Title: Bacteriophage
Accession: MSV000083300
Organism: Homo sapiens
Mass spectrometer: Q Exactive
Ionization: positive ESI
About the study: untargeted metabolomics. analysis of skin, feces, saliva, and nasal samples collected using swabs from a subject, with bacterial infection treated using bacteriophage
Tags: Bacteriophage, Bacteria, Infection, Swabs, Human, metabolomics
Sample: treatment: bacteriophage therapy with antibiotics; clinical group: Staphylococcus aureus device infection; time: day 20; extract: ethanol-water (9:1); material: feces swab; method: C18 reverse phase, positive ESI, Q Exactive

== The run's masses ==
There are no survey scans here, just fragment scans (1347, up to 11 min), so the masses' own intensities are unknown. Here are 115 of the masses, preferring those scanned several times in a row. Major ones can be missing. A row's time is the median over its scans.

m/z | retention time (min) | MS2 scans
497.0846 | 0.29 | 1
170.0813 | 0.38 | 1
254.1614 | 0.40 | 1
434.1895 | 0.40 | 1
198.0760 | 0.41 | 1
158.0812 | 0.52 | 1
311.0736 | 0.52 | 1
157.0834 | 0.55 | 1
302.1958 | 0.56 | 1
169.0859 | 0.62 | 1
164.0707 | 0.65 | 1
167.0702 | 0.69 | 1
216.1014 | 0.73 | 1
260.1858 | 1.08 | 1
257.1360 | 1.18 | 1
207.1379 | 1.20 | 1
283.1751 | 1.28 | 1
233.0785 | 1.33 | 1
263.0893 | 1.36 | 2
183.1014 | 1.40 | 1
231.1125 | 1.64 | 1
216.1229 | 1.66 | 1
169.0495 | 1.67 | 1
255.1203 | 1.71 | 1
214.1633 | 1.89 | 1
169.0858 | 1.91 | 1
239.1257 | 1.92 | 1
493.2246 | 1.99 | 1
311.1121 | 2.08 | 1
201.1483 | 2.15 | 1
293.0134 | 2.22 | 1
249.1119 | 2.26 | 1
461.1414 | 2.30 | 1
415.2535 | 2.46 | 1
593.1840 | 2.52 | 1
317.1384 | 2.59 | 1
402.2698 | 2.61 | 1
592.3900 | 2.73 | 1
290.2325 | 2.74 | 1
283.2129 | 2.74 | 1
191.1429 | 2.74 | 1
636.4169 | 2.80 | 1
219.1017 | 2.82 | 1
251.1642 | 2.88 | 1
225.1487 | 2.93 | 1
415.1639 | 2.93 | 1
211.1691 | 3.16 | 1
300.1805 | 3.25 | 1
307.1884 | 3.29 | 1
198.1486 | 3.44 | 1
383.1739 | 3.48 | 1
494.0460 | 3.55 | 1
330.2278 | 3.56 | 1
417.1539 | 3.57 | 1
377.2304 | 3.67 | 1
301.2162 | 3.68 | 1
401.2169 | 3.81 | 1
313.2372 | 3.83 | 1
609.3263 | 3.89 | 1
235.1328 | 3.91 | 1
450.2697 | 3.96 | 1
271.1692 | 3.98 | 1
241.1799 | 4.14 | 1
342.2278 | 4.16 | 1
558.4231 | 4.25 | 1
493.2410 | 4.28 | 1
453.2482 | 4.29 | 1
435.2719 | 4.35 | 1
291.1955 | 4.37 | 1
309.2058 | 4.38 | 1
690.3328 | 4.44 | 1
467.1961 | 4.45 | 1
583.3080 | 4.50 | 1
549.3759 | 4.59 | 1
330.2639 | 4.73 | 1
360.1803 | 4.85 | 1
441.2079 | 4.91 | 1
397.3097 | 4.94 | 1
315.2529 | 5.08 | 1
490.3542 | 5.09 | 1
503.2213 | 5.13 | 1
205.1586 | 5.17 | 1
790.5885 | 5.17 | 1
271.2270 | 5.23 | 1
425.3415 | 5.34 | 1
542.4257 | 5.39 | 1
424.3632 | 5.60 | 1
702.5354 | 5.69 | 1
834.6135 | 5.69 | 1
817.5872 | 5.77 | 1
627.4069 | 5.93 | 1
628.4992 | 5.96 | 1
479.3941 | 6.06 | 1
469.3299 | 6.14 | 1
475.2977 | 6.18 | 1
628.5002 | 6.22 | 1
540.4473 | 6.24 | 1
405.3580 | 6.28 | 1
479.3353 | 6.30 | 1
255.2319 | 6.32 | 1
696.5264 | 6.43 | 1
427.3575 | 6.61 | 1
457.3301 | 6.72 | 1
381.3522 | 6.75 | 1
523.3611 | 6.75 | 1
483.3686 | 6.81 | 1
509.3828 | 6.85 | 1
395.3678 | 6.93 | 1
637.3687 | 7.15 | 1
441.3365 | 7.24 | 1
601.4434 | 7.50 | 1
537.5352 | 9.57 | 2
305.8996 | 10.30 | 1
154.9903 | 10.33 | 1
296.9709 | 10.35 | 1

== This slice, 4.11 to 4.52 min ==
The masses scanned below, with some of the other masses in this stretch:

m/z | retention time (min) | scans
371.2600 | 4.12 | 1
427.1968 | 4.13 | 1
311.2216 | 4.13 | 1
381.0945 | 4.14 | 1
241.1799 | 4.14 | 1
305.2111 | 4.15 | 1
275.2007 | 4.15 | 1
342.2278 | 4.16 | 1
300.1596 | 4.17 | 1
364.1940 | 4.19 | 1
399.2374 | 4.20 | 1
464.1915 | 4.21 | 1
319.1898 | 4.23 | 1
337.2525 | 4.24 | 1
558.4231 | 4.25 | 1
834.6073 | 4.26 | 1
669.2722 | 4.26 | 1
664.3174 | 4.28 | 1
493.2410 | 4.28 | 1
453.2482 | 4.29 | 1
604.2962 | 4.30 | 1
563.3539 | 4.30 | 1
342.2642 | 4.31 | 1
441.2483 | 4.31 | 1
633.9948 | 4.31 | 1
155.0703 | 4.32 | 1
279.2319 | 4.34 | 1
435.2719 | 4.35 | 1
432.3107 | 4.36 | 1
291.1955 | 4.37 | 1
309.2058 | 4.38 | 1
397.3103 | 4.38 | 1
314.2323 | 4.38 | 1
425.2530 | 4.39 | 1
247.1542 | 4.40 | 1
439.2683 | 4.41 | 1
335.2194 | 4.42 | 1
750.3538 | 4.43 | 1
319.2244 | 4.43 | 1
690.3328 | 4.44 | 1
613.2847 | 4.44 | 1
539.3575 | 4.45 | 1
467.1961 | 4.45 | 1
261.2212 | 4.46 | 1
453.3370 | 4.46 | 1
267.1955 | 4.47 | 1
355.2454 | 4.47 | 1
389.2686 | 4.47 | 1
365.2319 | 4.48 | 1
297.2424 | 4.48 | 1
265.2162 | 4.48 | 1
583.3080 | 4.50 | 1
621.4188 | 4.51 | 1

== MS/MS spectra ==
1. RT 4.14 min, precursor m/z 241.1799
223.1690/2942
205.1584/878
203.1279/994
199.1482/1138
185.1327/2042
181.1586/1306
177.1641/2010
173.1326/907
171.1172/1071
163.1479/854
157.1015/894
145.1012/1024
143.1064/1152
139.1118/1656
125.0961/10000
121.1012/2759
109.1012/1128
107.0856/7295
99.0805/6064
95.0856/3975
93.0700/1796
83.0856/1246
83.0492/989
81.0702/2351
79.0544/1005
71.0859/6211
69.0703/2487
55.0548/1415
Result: Level 3: related to the [M+H-H2O]+ ion of 12-Hydroxy lauric acid, O=C(O)CCCCCCCCCCCO, with +C2H2O (+42.0106 Da). (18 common, 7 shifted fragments) Ion formula C14H25O3+. The scaffold is a hypothesis.
Peaks: 55.0548 C4H7+ | 69.0703 C5H9+ | 71.0859 C5H11+ | 79.0544 C6H7+ | 81.0702 C6H9+ | 83.0492 C5H7O+ | 83.0856 C6H11+ | 93.0700 C7H9+ | 95.0856 C7H11+ | 99.0805 C6H11O+ | 107.0856 C8H11+ | 109.1012 C8H13+ | 121.1012 C9H13+ | 125.0961 C8H13O+ | 139.1118 C9H15O+ | 143.1064 C8H15O2+ | 163.1479 C12H19+ | 181.1586 C12H21O+ | 205.1584 C14H21O+ | 223.1690 C14H23O2+

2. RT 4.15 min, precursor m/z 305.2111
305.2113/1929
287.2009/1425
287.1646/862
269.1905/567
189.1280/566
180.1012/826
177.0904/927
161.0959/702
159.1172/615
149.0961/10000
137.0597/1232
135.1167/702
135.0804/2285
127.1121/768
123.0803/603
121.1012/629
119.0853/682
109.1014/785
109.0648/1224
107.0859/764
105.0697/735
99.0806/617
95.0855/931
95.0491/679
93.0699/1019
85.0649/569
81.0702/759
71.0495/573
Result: Ion formula C19H29O3+; adduct and structure open. Confidence 1.00.
Peaks: 71.0495 C4H7O+ | 81.0702 C6H9+ | 85.0649 C5H9O+ | 93.0699 C7H9+ | 95.0491 C6H7O+ | 95.0855 C7H11+ | 99.0806 C6H11O+ | 105.0697 C8H9+ | 107.0859 C8H11+ | 109.0648 C7H9O+ | 109.1014 C8H13+ | 119.0853 C9H11+ | 121.1012 C9H13+ | 123.0803 C8H11O+ | 127.1121 C8H15O+ | 135.0804 C9H11O+ | 135.1167 C10H15+ | 137.0597 C8H9O2+ | 149.0961 C10H13O+ | 159.1172 C12H15+ | 161.0959 C11H13O+ | 177.0904 C11H13O2+ | 189.1280 C13H17O+ | 269.1905 C19H25O+ | 287.2009 C19H27O2+ | 305.2113 C19H29O3+ precursor

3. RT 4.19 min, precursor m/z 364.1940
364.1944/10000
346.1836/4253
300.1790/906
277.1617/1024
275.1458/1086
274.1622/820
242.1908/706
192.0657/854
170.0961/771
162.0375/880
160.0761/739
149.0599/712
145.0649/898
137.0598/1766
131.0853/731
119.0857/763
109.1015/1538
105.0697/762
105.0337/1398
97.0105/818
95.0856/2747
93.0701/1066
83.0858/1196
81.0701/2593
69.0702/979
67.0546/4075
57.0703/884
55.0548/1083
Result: Ion formula probably C20H30NO3S+. Confidence 0.87.
Peaks: 55.0548 C4H7+ | 57.0703 C4H9+ | 67.0546 C5H7+ | 69.0702 C5H9+ | 81.0701 C6H9+ | 83.0858 C6H11+ | 93.0701 C7H9+ | 95.0856 C7H11+ | 97.0105 C5H5S+ | 105.0337 C7H5O+ | 105.0697 C8H9+ | 109.1015 C8H13+ | 119.0857 C9H11+ | 131.0853 C10H11+ | 137.0598 C8H9O2+ | 145.0649 C10H9O+ | 149.0599 C9H9O2+ | 160.0761 C10H10NO+ | 162.0375 C9H8NS+ | 170.0961 C12H12N+ | 192.0657 C10H10NO3+ | 242.1908 C17H24N+ | 274.1622 C17H24NS+ | 275.1458 C17H23OS+ | 277.1617 C17H25OS+ | 300.1790 C19H26NS+ | 346.1836 C20H28NO2S+ | 364.1944 C20H30NO3S+ precursor

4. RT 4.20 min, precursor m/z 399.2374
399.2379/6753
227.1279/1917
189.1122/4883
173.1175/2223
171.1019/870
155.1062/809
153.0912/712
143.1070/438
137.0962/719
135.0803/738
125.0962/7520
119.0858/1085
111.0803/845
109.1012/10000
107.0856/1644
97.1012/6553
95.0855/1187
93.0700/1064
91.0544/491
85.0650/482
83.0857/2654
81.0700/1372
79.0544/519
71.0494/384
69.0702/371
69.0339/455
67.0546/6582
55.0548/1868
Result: C21H35O7+; most likely C21H34O7 as [M+H]+. No structure assigned. Confidence 0.72.
Peaks: 55.0548 C4H7+ | 67.0546 C5H7+ | 69.0339 C4H5O+ | 79.0544 C6H7+ | 81.0700 C6H9+ | 83.0857 C6H11+ | 85.0650 C5H9O+ | 91.0544 C7H7+ | 93.0700 C7H9+ | 95.0855 C7H11+ | 97.1012 C7H13+ | 107.0856 C8H11+ | 109.1012 C8H13+ | 111.0803 C7H11O+ | 119.0858 C9H11+ | 125.0962 C8H13O+ | 135.0803 C9H11O+ | 137.0962 C9H13O+ | 143.1070 C8H15O2+ | 153.0912 C9H13O2+ | 155.1062 C9H15O2+ | 171.1019 C9H15O3+ | 173.1175 C9H17O3+ | 189.1122 C9H17O4+ | 227.1279 C12H19O4+ | 399.2379 C21H35O7+ precursor

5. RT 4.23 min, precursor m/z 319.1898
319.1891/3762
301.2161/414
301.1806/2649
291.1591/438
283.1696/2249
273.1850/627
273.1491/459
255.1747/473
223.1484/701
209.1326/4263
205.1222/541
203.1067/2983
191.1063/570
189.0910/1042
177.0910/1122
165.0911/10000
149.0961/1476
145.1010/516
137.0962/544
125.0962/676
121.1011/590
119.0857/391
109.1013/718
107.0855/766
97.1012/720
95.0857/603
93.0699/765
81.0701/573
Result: Ion formula C19H27O4+; adduct and structure open. Confidence 1.00.
Peaks: 81.0701 C6H9+ | 93.0699 C7H9+ | 95.0857 C7H11+ | 97.1012 C7H13+ | 107.0855 C8H11+ | 109.1013 C8H13+ | 121.1011 C9H13+ | 125.0962 C8H13O+ | 137.0962 C9H13O+ | 145.1010 C11H13+ | 149.0961 C10H13O+ | 165.0911 C10H13O2+ | 177.0910 C11H13O2+ | 189.0910 C12H13O2+ | 191.1063 C12H15O2+ | 203.1067 C13H15O2+ | 205.1222 C13H17O2+ | 209.1326 C16H17+ | 223.1484 C17H19+ | 255.1747 C18H23O+ | 273.1491 C17H21O3+ | 273.1850 C18H25O2+ | 283.1696 C19H23O2+ | 291.1591 C17H23O4+ | 301.1806 C19H25O3+ | 319.1891 C19H27O4+ precursor

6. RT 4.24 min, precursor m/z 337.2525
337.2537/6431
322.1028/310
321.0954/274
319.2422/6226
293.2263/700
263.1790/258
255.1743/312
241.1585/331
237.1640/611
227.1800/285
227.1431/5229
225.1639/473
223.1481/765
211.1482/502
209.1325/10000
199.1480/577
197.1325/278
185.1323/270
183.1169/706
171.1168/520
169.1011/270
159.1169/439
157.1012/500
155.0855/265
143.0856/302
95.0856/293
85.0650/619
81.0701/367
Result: Ion formula probably C24H33O+. Confidence 0.84.
Peaks: 85.0650 C5H9O+ | 157.1012 C12H13+ | 159.1169 C12H15+ | 171.1168 C13H15+ | 183.1169 C14H15+ | 199.1480 C15H19+ | 209.1325 C16H17+ | 211.1482 C16H19+ | 223.1481 C17H19+ | 225.1639 C17H21+ | 227.1431 C16H19O+ | 237.1640 C18H21+ | 293.2263 C22H29+ | 319.2422 C24H31+ | 337.2537 C24H33O+ precursor

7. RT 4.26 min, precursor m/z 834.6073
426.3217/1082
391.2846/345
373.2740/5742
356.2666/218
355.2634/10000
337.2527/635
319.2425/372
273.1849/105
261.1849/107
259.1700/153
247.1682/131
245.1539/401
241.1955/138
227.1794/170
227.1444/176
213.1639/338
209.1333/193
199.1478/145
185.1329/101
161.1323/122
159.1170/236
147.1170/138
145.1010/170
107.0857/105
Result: Ion formula C48H84NO10+; adduct and structure open. Confidence 0.95.
Peaks: 245.1539 C16H21O2+ | 337.2527 C24H33O+ | 355.2634 C24H35O2+ | 373.2740 C24H37O3+ | 426.3217 C24H44NO5+

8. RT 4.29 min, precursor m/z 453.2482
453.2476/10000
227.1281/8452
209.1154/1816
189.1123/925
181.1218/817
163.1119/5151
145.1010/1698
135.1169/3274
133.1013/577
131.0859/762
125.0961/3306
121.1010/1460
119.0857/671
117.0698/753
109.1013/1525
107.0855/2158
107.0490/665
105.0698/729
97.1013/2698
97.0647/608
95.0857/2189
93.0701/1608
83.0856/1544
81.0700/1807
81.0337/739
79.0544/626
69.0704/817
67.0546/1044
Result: Ion formula probably C24H37O8+. This ion alone may not settle the call. Confidence 0.83.
Peaks: 67.0546 C5H7+ | 69.0704 C5H9+ | 79.0544 C6H7+ | 81.0337 C5H5O+ | 81.0700 C6H9+ | 83.0856 C6H11+ | 93.0701 C7H9+ | 95.0857 C7H11+ | 97.0647 C6H9O+ | 97.1013 C7H13+ | 105.0698 C8H9+ | 107.0490 C7H7O+ | 107.0855 C8H11+ | 109.1013 C8H13+ | 117.0698 C9H9+ | 119.0857 C9H11+ | 121.1010 C9H13+ | 125.0961 C8H13O+ | 131.0859 C10H11+ | 133.1013 C10H13+ | 135.1169 C10H15+ | 145.1010 C11H13+ | 163.1119 C11H15O+ | 181.1218 C11H17O2+ | 189.1123 C9H17O4+ | 227.1281 C12H19O4+ | 453.2476 C24H37O8+ precursor

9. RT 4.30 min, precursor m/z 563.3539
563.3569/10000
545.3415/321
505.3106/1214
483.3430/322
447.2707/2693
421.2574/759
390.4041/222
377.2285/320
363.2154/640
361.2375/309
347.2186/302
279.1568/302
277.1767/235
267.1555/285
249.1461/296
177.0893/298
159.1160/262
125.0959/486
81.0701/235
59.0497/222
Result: C30H52NaO8+; most likely C30H52O8 as [M+Na]+. No structure assigned. Confidence 0.79.
Ranked candidates for C30H52O8 [M+Na]+: CC(C)(O)C=CCC(C)(O)C1CCC(C)(C2CCC(C3(C)CCC(C(C)(O)CC=CC(C)(C)OO)O3)O2)O1 0.23 | other 0.77
Peaks: 59.0497 C3H7O+ | 81.0701 C6H9+ | 125.0959 C8H13O+ | 159.1160 C12H15+ | 177.0893 C9H14NaO2+ | 249.1461 C13H22NaO3+ | 277.1767 C15H26NaO3+ | 279.1568 C14H24NaO4+ | 347.2186 C19H32NaO4+ | 361.2375 C22H33O4+ | 363.2154 C19H32NaO5+ | 447.2707 C24H40NaO6+ | 563.3569 C30H52NaO8+ precursor

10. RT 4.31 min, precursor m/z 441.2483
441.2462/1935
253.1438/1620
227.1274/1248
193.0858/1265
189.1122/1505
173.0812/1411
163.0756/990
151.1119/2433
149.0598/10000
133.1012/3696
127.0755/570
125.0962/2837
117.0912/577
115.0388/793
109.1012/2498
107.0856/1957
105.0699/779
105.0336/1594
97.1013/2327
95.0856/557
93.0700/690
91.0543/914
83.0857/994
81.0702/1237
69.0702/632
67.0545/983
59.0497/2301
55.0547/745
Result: Formula only (level 4): ion C23H37O8+; adduct uncertain.
Peaks: 55.0547 C4H7+ | 59.0497 C3H7O+ | 67.0545 C5H7+ | 69.0702 C5H9+ | 81.0702 C6H9+ | 83.0857 C6H11+ | 91.0543 C7H7+ | 93.0700 C7H9+ | 95.0856 C7H11+ | 97.1013 C7H13+ | 105.0336 C7H5O+ | 105.0699 C8H9+ | 107.0856 C8H11+ | 109.1012 C8H13+ | 115.0388 C5H7O3+ | 117.0912 C6H13O2+ | 125.0962 C8H13O+ | 127.0755 C7H11O2+ | 133.1012 C10H13+ | 149.0598 C9H9O2+ | 151.1119 C10H15O+ | 163.0756 C10H11O2+ | 173.0812 C8H13O4+ | 189.1122 C9H17O4+ | 193.0858 C11H13O3+ | 227.1274 C12H19O4+ | 253.1438 C14H21O4+ | 441.2462 C23H37O8+ precursor

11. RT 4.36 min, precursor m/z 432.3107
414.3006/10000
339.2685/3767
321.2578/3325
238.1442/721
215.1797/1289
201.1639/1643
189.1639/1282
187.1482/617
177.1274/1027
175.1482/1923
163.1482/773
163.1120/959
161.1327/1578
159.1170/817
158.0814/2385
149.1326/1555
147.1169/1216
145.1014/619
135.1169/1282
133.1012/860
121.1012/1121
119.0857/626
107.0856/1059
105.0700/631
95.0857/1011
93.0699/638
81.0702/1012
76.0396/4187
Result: [M+H-H2O]+ of Glycoursodeoxycholic acid (C26H43NO5); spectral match. CC(CCC(=O)NCC(=O)O)C1CCC2C3C(O)CC4CC(O)CCC4(C)C3CCC12C. (Lipids and lipid-like molecules > Steroids and steroid derivatives).
Peaks: 76.0396 C2H6NO2+ | 81.0702 C6H9+ | 93.0699 C7H9+ | 95.0857 C7H11+ | 105.0700 C8H9+ | 107.0856 C8H11+ | 119.0857 C9H11+ | 121.1012 C9H13+ | 133.1012 C10H13+ | 135.1169 C10H15+ | 145.1014 C11H13+ | 147.1169 C11H15+ | 149.1326 C11H17+ | 158.0814 C7H12NO3+ | 159.1170 C12H15+ | 161.1327 C12H17+ | 163.1120 C11H15O+ | 163.1482 C12H19+ | 175.1482 C13H19+ | 177.1274 C12H17O+ | 187.1482 C14H19+ | 189.1639 C14H21+ | 201.1639 C15H21+ | 215.1797 C16H23+ | 238.1442 C13H20NO3+ | 321.2578 C24H33+ | 339.2685 C24H35O+ | 414.3006 C26H40NO3+

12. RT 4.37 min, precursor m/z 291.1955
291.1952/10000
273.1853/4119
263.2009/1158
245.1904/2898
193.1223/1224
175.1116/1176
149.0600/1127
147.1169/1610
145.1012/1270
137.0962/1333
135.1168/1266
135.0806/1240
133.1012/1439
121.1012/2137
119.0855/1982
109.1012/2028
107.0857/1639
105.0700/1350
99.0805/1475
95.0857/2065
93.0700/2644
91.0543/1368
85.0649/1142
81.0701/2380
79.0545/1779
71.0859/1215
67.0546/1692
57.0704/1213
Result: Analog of FA 18:4; mass difference +13.9793, +O -H2. (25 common, 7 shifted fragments) That gives C18H26O3 ([M+H]+). The link is tentative.
Peaks: 57.0704 C4H9+ | 67.0546 C5H7+ | 71.0859 C5H11+ | 79.0545 C6H7+ | 81.0701 C6H9+ | 85.0649 C5H9O+ | 91.0543 C7H7+ | 93.0700 C7H9+ | 95.0857 C7H11+ | 99.0805 C6H11O+ | 105.0700 C8H9+ | 107.0857 C8H11+ | 109.1012 C8H13+ | 119.0855 C9H11+ | 121.1012 C9H13+ | 133.1012 C10H13+ | 135.0806 C9H11O+ | 135.1168 C10H15+ | 137.0962 C9H13O+ | 145.1012 C11H13+ | 147.1169 C11H15+ | 175.1116 C12H15O+ | 193.1223 C12H17O2+ | 273.1853 C18H25O2+ | 291.1952 C18H27O3+ precursor

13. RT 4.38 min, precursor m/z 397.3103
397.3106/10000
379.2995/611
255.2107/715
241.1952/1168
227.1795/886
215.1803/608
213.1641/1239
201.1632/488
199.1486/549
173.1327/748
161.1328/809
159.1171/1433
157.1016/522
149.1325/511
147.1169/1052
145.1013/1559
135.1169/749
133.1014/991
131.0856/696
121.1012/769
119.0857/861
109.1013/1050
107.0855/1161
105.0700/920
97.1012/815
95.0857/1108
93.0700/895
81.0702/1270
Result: Ion formula C27H41O2+; adduct and structure open. Confidence 1.00. Class: Steroids and steroid derivatives.
Ranked candidates: 3beta,7alpha-Dihydroxy-5-cholestenoate, CC(CCCC(C)C1CCC2C3C(O)C=C4CC(O)CCC4(C)C3CCC12C)C(=O)O as [M+H-2H2O]+ 0.22 | CC(CCCC(C)C1CCC2C3C=CC4=CC(O)CCC4(C)C3CCC12C)C(=O)O as [M+H-H2O]+ 0.04 | 3beta,4beta-dihydroxycholest-5-en-26-oate, CC(CCCC(C)C1CCC2C3CC=C4C(O)C(O)CCC4(C)C3CCC12C)C(=O)O as [M+H-2H2O]+ 0.04 | other 0.70
Peaks: 81.0702 C6H9+ | 93.0700 C7H9+ | 95.0857 C7H11+ | 97.1012 C7H13+ | 105.0700 C8H9+ | 107.0855 C8H11+ | 109.1013 C8H13+ | 119.0857 C9H11+ | 121.1012 C9H13+ | 131.0856 C10H11+ | 133.1014 C10H13+ | 135.1169 C10H15+ | 145.1013 C11H13+ | 147.1169 C11H15+ | 149.1325 C11H17+ | 157.1016 C12H13+ | 159.1171 C12H15+ | 161.1328 C12H17+ | 173.1327 C13H17+ | 199.1486 C15H19+ | 201.1632 C15H21+ | 213.1641 C16H21+ | 215.1803 C16H23+ | 227.1795 C17H23+ | 241.1952 C18H25+ | 255.2107 C19H27+ | 379.2995 C27H39O+ | 397.3106 C27H41O2+ precursor

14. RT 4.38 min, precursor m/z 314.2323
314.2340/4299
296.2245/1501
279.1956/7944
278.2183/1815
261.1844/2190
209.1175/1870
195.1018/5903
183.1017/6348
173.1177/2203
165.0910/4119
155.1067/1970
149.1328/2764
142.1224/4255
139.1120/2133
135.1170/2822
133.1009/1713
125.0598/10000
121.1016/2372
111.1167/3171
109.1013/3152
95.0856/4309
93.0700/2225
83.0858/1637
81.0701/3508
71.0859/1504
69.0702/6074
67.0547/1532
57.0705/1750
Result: Ion formula C17H32NO4+; adduct and structure open. Confidence 0.99.
Peaks: 57.0705 C4H9+ | 67.0547 C5H7+ | 69.0702 C5H9+ | 71.0859 C5H11+ | 81.0701 C6H9+ | 83.0858 C6H11+ | 93.0700 C7H9+ | 95.0856 C7H11+ | 109.1013 C8H13+ | 111.1167 C8H15+ | 121.1016 C9H13+ | 125.0598 C7H9O2+ | 133.1009 C10H13+ | 135.1170 C10H15+ | 139.1120 C9H15O+ | 149.1328 C11H17+ | 155.1067 C9H15O2+ | 165.0910 C10H13O2+ | 173.1177 C9H17O3+ | 183.1017 C10H15O3+ | 261.1844 C17H25O2+ | 279.1956 C17H27O3+ | 314.2340 C17H32NO4+ precursor

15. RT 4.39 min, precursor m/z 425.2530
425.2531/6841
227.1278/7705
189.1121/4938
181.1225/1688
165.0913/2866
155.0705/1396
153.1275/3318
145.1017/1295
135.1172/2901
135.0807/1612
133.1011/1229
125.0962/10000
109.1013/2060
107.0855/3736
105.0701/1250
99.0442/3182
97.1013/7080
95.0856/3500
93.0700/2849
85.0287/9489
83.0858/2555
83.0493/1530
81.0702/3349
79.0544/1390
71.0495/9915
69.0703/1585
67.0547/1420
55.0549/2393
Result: Ion formula probably C23H37O7+. This ion alone may not settle the call. Confidence 0.71.
Peaks: 55.0549 C4H7+ | 67.0547 C5H7+ | 69.0703 C5H9+ | 71.0495 C4H7O+ | 79.0544 C6H7+ | 81.0702 C6H9+ | 83.0493 C5H7O+ | 83.0858 C6H11+ | 85.0287 C4H5O2+ | 93.0700 C7H9+ | 95.0856 C7H11+ | 97.1013 C7H13+ | 99.0442 C5H7O2+ | 105.0701 C8H9+ | 107.0855 C8H11+ | 109.1013 C8H13+ | 125.0962 C8H13O+ | 133.1011 C10H13+ | 135.0807 C9H11O+ | 135.1172 C10H15+ | 145.1017 C11H13+ | 153.1275 C10H17O+ | 155.0705 C8H11O3+ | 165.0913 C10H13O2+ | 181.1225 C11H17O2+ | 189.1121 C9H17O4+ | 227.1278 C12H19O4+ | 425.2531 C23H37O7+ precursor

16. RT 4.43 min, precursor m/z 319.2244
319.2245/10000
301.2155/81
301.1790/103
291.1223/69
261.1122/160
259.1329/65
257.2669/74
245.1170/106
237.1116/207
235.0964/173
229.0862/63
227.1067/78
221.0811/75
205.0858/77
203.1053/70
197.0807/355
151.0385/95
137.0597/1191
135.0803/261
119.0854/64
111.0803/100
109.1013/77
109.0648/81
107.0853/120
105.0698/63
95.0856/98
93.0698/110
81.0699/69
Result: Ion formula C18H32NaO3+; adduct and structure open. This ion alone may not settle the call. Confidence 0.98.
Peaks: 81.0699 C6H9+ | 93.0698 C7H9+ | 95.0856 C7H11+ | 105.0698 C8H9+ | 107.0853 C8H11+ | 109.0648 C7H9O+ | 109.1013 C8H13+ | 111.0803 C7H11O+ | 119.0854 C9H11+ | 135.0803 C9H11O+ | 137.0597 C8H9O2+ | 319.2245 C18H32NaO3+ precursor

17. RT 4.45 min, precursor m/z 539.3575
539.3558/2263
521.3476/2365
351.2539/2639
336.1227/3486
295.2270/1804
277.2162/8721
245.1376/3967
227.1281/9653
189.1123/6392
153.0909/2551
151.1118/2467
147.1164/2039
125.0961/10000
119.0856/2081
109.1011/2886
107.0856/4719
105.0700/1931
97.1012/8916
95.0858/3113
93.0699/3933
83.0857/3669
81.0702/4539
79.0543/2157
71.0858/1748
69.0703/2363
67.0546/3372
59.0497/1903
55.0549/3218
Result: Ion formula probably C30H51O8+. Confidence 0.88.
Peaks: 55.0549 C4H7+ | 59.0497 C3H7O+ | 67.0546 C5H7+ | 69.0703 C5H9+ | 71.0858 C5H11+ | 79.0543 C6H7+ | 81.0702 C6H9+ | 83.0857 C6H11+ | 93.0699 C7H9+ | 95.0858 C7H11+ | 97.1012 C7H13+ | 105.0700 C8H9+ | 107.0856 C8H11+ | 109.1011 C8H13+ | 119.0856 C9H11+ | 125.0961 C8H13O+ | 147.1164 C11H15+ | 151.1118 C10H15O+ | 153.0909 C9H13O2+ | 189.1123 C9H17O4+ | 227.1281 C12H19O4+ | 245.1376 C12H21O5+ | 277.2162 C18H29O2+ | 295.2270 C18H31O3+ | 351.2539 C21H35O4+ | 521.3476 C30H49O7+ | 539.3558 C30H51O8+ precursor

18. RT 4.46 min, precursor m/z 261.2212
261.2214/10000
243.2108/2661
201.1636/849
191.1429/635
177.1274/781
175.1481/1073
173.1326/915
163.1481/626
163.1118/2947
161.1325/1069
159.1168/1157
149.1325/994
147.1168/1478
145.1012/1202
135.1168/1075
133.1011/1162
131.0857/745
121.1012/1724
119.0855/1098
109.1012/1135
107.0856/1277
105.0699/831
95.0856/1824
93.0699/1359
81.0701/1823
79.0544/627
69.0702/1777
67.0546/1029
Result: Ion formula C18H29O+; adduct and structure open. Confidence 1.00.
Peaks: 67.0546 C5H7+ | 69.0702 C5H9+ | 79.0544 C6H7+ | 81.0701 C6H9+ | 93.0699 C7H9+ | 95.0856 C7H11+ | 105.0699 C8H9+ | 107.0856 C8H11+ | 109.1012 C8H13+ | 119.0855 C9H11+ | 121.1012 C9H13+ | 131.0857 C10H11+ | 133.1011 C10H13+ | 135.1168 C10H15+ | 145.1012 C11H13+ | 147.1168 C11H15+ | 149.1325 C11H17+ | 159.1168 C12H15+ | 161.1325 C12H17+ | 163.1118 C11H15O+ | 163.1481 C12H19+ | 173.1326 C13H17+ | 175.1481 C13H19+ | 177.1274 C12H17O+ | 191.1429 C13H19O+ | 201.1636 C15H21+ | 243.2108 C18H27+ | 261.2214 C18H29O+ precursor

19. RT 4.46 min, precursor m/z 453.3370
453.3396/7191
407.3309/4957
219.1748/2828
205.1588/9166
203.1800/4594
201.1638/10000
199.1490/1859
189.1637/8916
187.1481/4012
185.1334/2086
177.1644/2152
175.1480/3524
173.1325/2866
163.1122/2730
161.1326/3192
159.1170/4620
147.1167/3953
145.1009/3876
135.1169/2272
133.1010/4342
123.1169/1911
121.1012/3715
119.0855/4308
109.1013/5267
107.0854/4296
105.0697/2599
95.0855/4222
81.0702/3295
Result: Ion formula C30H45O3+; adduct and structure open. Confidence 1.00. Class: Prenol lipids.
Peaks: 81.0702 C6H9+ | 95.0855 C7H11+ | 105.0697 C8H9+ | 107.0854 C8H11+ | 109.1013 C8H13+ | 119.0855 C9H11+ | 121.1012 C9H13+ | 123.1169 C9H15+ | 133.1010 C10H13+ | 135.1169 C10H15+ | 145.1009 C11H13+ | 147.1167 C11H15+ | 159.1170 C12H15+ | 161.1326 C12H17+ | 163.1122 C11H15O+ | 173.1325 C13H17+ | 175.1480 C13H19+ | 177.1644 C13H21+ | 185.1334 C14H17+ | 187.1481 C14H19+ | 189.1637 C14H21+ | 199.1490 C15H19+ | 201.1638 C15H21+ | 203.1800 C15H23+ | 205.1588 C14H21O+ | 219.1748 C15H23O+ | 407.3309 C29H43O+ | 453.3396 C30H45O3+ precursor

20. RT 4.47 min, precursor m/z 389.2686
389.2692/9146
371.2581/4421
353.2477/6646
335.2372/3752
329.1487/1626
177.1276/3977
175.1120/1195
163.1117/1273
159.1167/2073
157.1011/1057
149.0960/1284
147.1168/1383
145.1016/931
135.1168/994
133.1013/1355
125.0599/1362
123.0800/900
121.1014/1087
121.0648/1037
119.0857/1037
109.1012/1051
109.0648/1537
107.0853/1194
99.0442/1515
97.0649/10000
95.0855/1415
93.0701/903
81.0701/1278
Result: Ion formula C24H37O4+; adduct and structure open. Confidence 1.00. Class: Steroids and steroid derivatives.
Peaks: 81.0701 C6H9+ | 93.0701 C7H9+ | 95.0855 C7H11+ | 97.0649 C6H9O+ | 99.0442 C5H7O2+ | 107.0853 C8H11+ | 109.0648 C7H9O+ | 109.1012 C8H13+ | 119.0857 C9H11+ | 121.0648 C8H9O+ | 121.1014 C9H13+ | 123.0800 C8H11O+ | 125.0599 C7H9O2+ | 133.1013 C10H13+ | 135.1168 C10H15+ | 145.1016 C11H13+ | 147.1168 C11H15+ | 149.0960 C10H13O+ | 157.1011 C12H13+ | 159.1167 C12H15+ | 163.1117 C11H15O+ | 175.1120 C12H15O+ | 177.1276 C12H17O+ | 335.2372 C24H31O+ | 353.2477 C24H33O2+ | 371.2581 C24H35O3+ | 389.2692 C24H37O4+ precursor

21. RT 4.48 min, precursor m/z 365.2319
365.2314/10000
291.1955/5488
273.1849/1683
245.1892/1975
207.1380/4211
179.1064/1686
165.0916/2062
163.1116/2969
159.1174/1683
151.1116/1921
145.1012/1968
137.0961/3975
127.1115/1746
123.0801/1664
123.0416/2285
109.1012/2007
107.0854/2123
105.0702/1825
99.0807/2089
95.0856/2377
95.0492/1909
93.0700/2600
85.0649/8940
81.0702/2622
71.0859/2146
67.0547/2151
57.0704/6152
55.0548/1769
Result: Ion formula probably C21H33O5+. This ion alone may not settle the call. Confidence 0.73.
Peaks: 55.0548 C4H7+ | 57.0704 C4H9+ | 67.0547 C5H7+ | 71.0859 C5H11+ | 81.0702 C6H9+ | 85.0649 C5H9O+ | 93.0700 C7H9+ | 95.0492 C6H7O+ | 95.0856 C7H11+ | 99.0807 C6H11O+ | 105.0702 C8H9+ | 107.0854 C8H11+ | 109.1012 C8H13+ | 123.0801 C8H11O+ | 127.1115 C8H15O+ | 137.0961 C9H13O+ | 145.1012 C11H13+ | 151.1116 C10H15O+ | 159.1174 C12H15+ | 163.1116 C11H15O+ | 165.0916 C10H13O2+ | 179.1064 C11H15O2+ | 207.1380 C13H19O2+ | 245.1892 C17H25O+ | 273.1849 C18H25O2+ | 291.1955 C18H27O3+ | 365.2314 C21H33O5+ precursor

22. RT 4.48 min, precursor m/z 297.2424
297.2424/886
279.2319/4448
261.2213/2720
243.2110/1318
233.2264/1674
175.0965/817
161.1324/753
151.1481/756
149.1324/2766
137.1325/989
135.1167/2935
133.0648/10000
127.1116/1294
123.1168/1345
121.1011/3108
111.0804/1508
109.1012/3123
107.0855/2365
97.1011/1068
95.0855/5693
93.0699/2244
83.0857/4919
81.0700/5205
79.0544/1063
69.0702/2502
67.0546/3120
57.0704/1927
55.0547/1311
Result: Ion formula C18H33O3+; adduct and structure open. Confidence 1.00.
Peaks: 55.0547 C4H7+ | 57.0704 C4H9+ | 67.0546 C5H7+ | 69.0702 C5H9+ | 79.0544 C6H7+ | 81.0700 C6H9+ | 83.0857 C6H11+ | 93.0699 C7H9+ | 95.0855 C7H11+ | 97.1011 C7H13+ | 107.0855 C8H11+ | 109.1012 C8H13+ | 111.0804 C7H11O+ | 121.1011 C9H13+ | 123.1168 C9H15+ | 127.1116 C8H15O+ | 133.0648 C9H9O+ | 135.1167 C10H15+ | 137.1325 C10H17+ | 149.1324 C11H17+ | 151.1481 C11H19+ | 161.1324 C12H17+ | 233.2264 C17H29+ | 243.2110 C18H27+ | 261.2213 C18H29O+ | 279.2319 C18H31O2+ | 297.2424 C18H33O3+ precursor

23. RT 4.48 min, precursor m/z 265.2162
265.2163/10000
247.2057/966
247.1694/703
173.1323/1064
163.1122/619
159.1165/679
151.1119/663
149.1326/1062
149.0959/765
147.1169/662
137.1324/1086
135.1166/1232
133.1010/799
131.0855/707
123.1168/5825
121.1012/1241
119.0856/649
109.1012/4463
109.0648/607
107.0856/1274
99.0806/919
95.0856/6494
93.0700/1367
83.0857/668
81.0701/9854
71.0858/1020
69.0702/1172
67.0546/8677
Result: Ion formula C17H29O2+; adduct and structure open. Confidence 1.00.
Peaks: 67.0546 C5H7+ | 69.0702 C5H9+ | 71.0858 C5H11+ | 81.0701 C6H9+ | 83.0857 C6H11+ | 93.0700 C7H9+ | 95.0856 C7H11+ | 99.0806 C6H11O+ | 107.0856 C8H11+ | 109.0648 C7H9O+ | 109.1012 C8H13+ | 119.0856 C9H11+ | 121.1012 C9H13+ | 123.1168 C9H15+ | 131.0855 C10H11+ | 133.1010 C10H13+ | 135.1166 C10H15+ | 137.1324 C10H17+ | 147.1169 C11H15+ | 149.0959 C10H13O+ | 149.1326 C11H17+ | 151.1119 C10H15O+ | 163.1122 C11H15O+ | 247.2057 C17H27O+ | 265.2163 C17H29O2+ precursor

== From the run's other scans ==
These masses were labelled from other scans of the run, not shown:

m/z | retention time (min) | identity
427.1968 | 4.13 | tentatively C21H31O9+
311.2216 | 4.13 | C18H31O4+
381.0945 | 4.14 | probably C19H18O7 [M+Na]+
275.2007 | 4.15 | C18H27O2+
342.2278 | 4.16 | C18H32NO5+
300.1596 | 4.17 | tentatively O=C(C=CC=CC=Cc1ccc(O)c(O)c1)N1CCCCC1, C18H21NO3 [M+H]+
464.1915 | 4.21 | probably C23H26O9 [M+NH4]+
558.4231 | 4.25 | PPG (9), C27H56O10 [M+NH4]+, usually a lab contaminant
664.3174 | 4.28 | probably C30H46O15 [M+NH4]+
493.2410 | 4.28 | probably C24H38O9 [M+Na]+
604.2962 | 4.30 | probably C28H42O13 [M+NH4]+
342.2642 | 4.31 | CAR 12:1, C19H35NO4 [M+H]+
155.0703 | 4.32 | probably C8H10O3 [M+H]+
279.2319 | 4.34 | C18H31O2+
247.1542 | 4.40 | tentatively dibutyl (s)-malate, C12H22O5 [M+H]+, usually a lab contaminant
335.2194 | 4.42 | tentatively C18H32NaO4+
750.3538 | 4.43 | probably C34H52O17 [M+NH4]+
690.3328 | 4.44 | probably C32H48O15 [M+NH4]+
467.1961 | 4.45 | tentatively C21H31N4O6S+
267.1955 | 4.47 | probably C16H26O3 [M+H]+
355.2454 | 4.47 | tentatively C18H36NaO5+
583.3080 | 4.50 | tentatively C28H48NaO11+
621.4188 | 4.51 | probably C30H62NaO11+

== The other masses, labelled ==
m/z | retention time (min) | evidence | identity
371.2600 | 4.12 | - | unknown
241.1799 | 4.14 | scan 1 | C14H25O3+
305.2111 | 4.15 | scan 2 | C19H29O3+
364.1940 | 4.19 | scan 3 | tentatively C20H30NO3S+
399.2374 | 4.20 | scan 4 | probably C21H34O7 [M+H]+
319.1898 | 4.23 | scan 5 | C19H27O4+
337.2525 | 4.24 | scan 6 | tentatively C24H33O+
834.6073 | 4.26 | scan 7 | C48H84NO10+
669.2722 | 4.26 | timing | probably [M+Na]+ of the molecule that gives 664.3174 (C30H46O15)
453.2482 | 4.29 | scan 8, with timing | probably [M+H-H2O]+ of the molecule that gives 493.2410 (C24H38O9)
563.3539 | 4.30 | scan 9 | probably C30H52O8 [M+Na]+
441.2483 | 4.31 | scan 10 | C23H37O8+
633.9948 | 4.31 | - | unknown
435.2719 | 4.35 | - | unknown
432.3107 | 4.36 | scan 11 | putatively Glycoursodeoxycholic acid, C26H43NO5 [M+H-H2O]+
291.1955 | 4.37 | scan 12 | probably C18H26O3 [M+H]+
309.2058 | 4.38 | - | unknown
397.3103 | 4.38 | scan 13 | C27H41O2+
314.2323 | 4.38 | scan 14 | C17H32NO4+
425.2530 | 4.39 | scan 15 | tentatively C23H37O7+
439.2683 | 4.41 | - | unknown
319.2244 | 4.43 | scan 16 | probably C18H32NaO3+
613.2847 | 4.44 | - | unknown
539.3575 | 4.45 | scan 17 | tentatively C30H51O8+
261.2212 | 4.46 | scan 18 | C18H29O+
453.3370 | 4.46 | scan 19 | C30H45O3+
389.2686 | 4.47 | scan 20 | C24H37O4+
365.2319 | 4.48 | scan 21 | tentatively C21H33O5+
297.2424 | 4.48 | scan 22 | C18H33O3+
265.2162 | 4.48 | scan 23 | C17H29O2+

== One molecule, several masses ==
- At 4.28 min, 2 masses probably come from one molecule, C30H46O15: 664.3174 [M+NH4]+ and 669.2722 [M+Na]+.
- At 4.28 min, 2 masses probably come from one molecule, C24H38O9: 493.2410 [M+Na]+ and 453.2482 [M+H-H2O]+.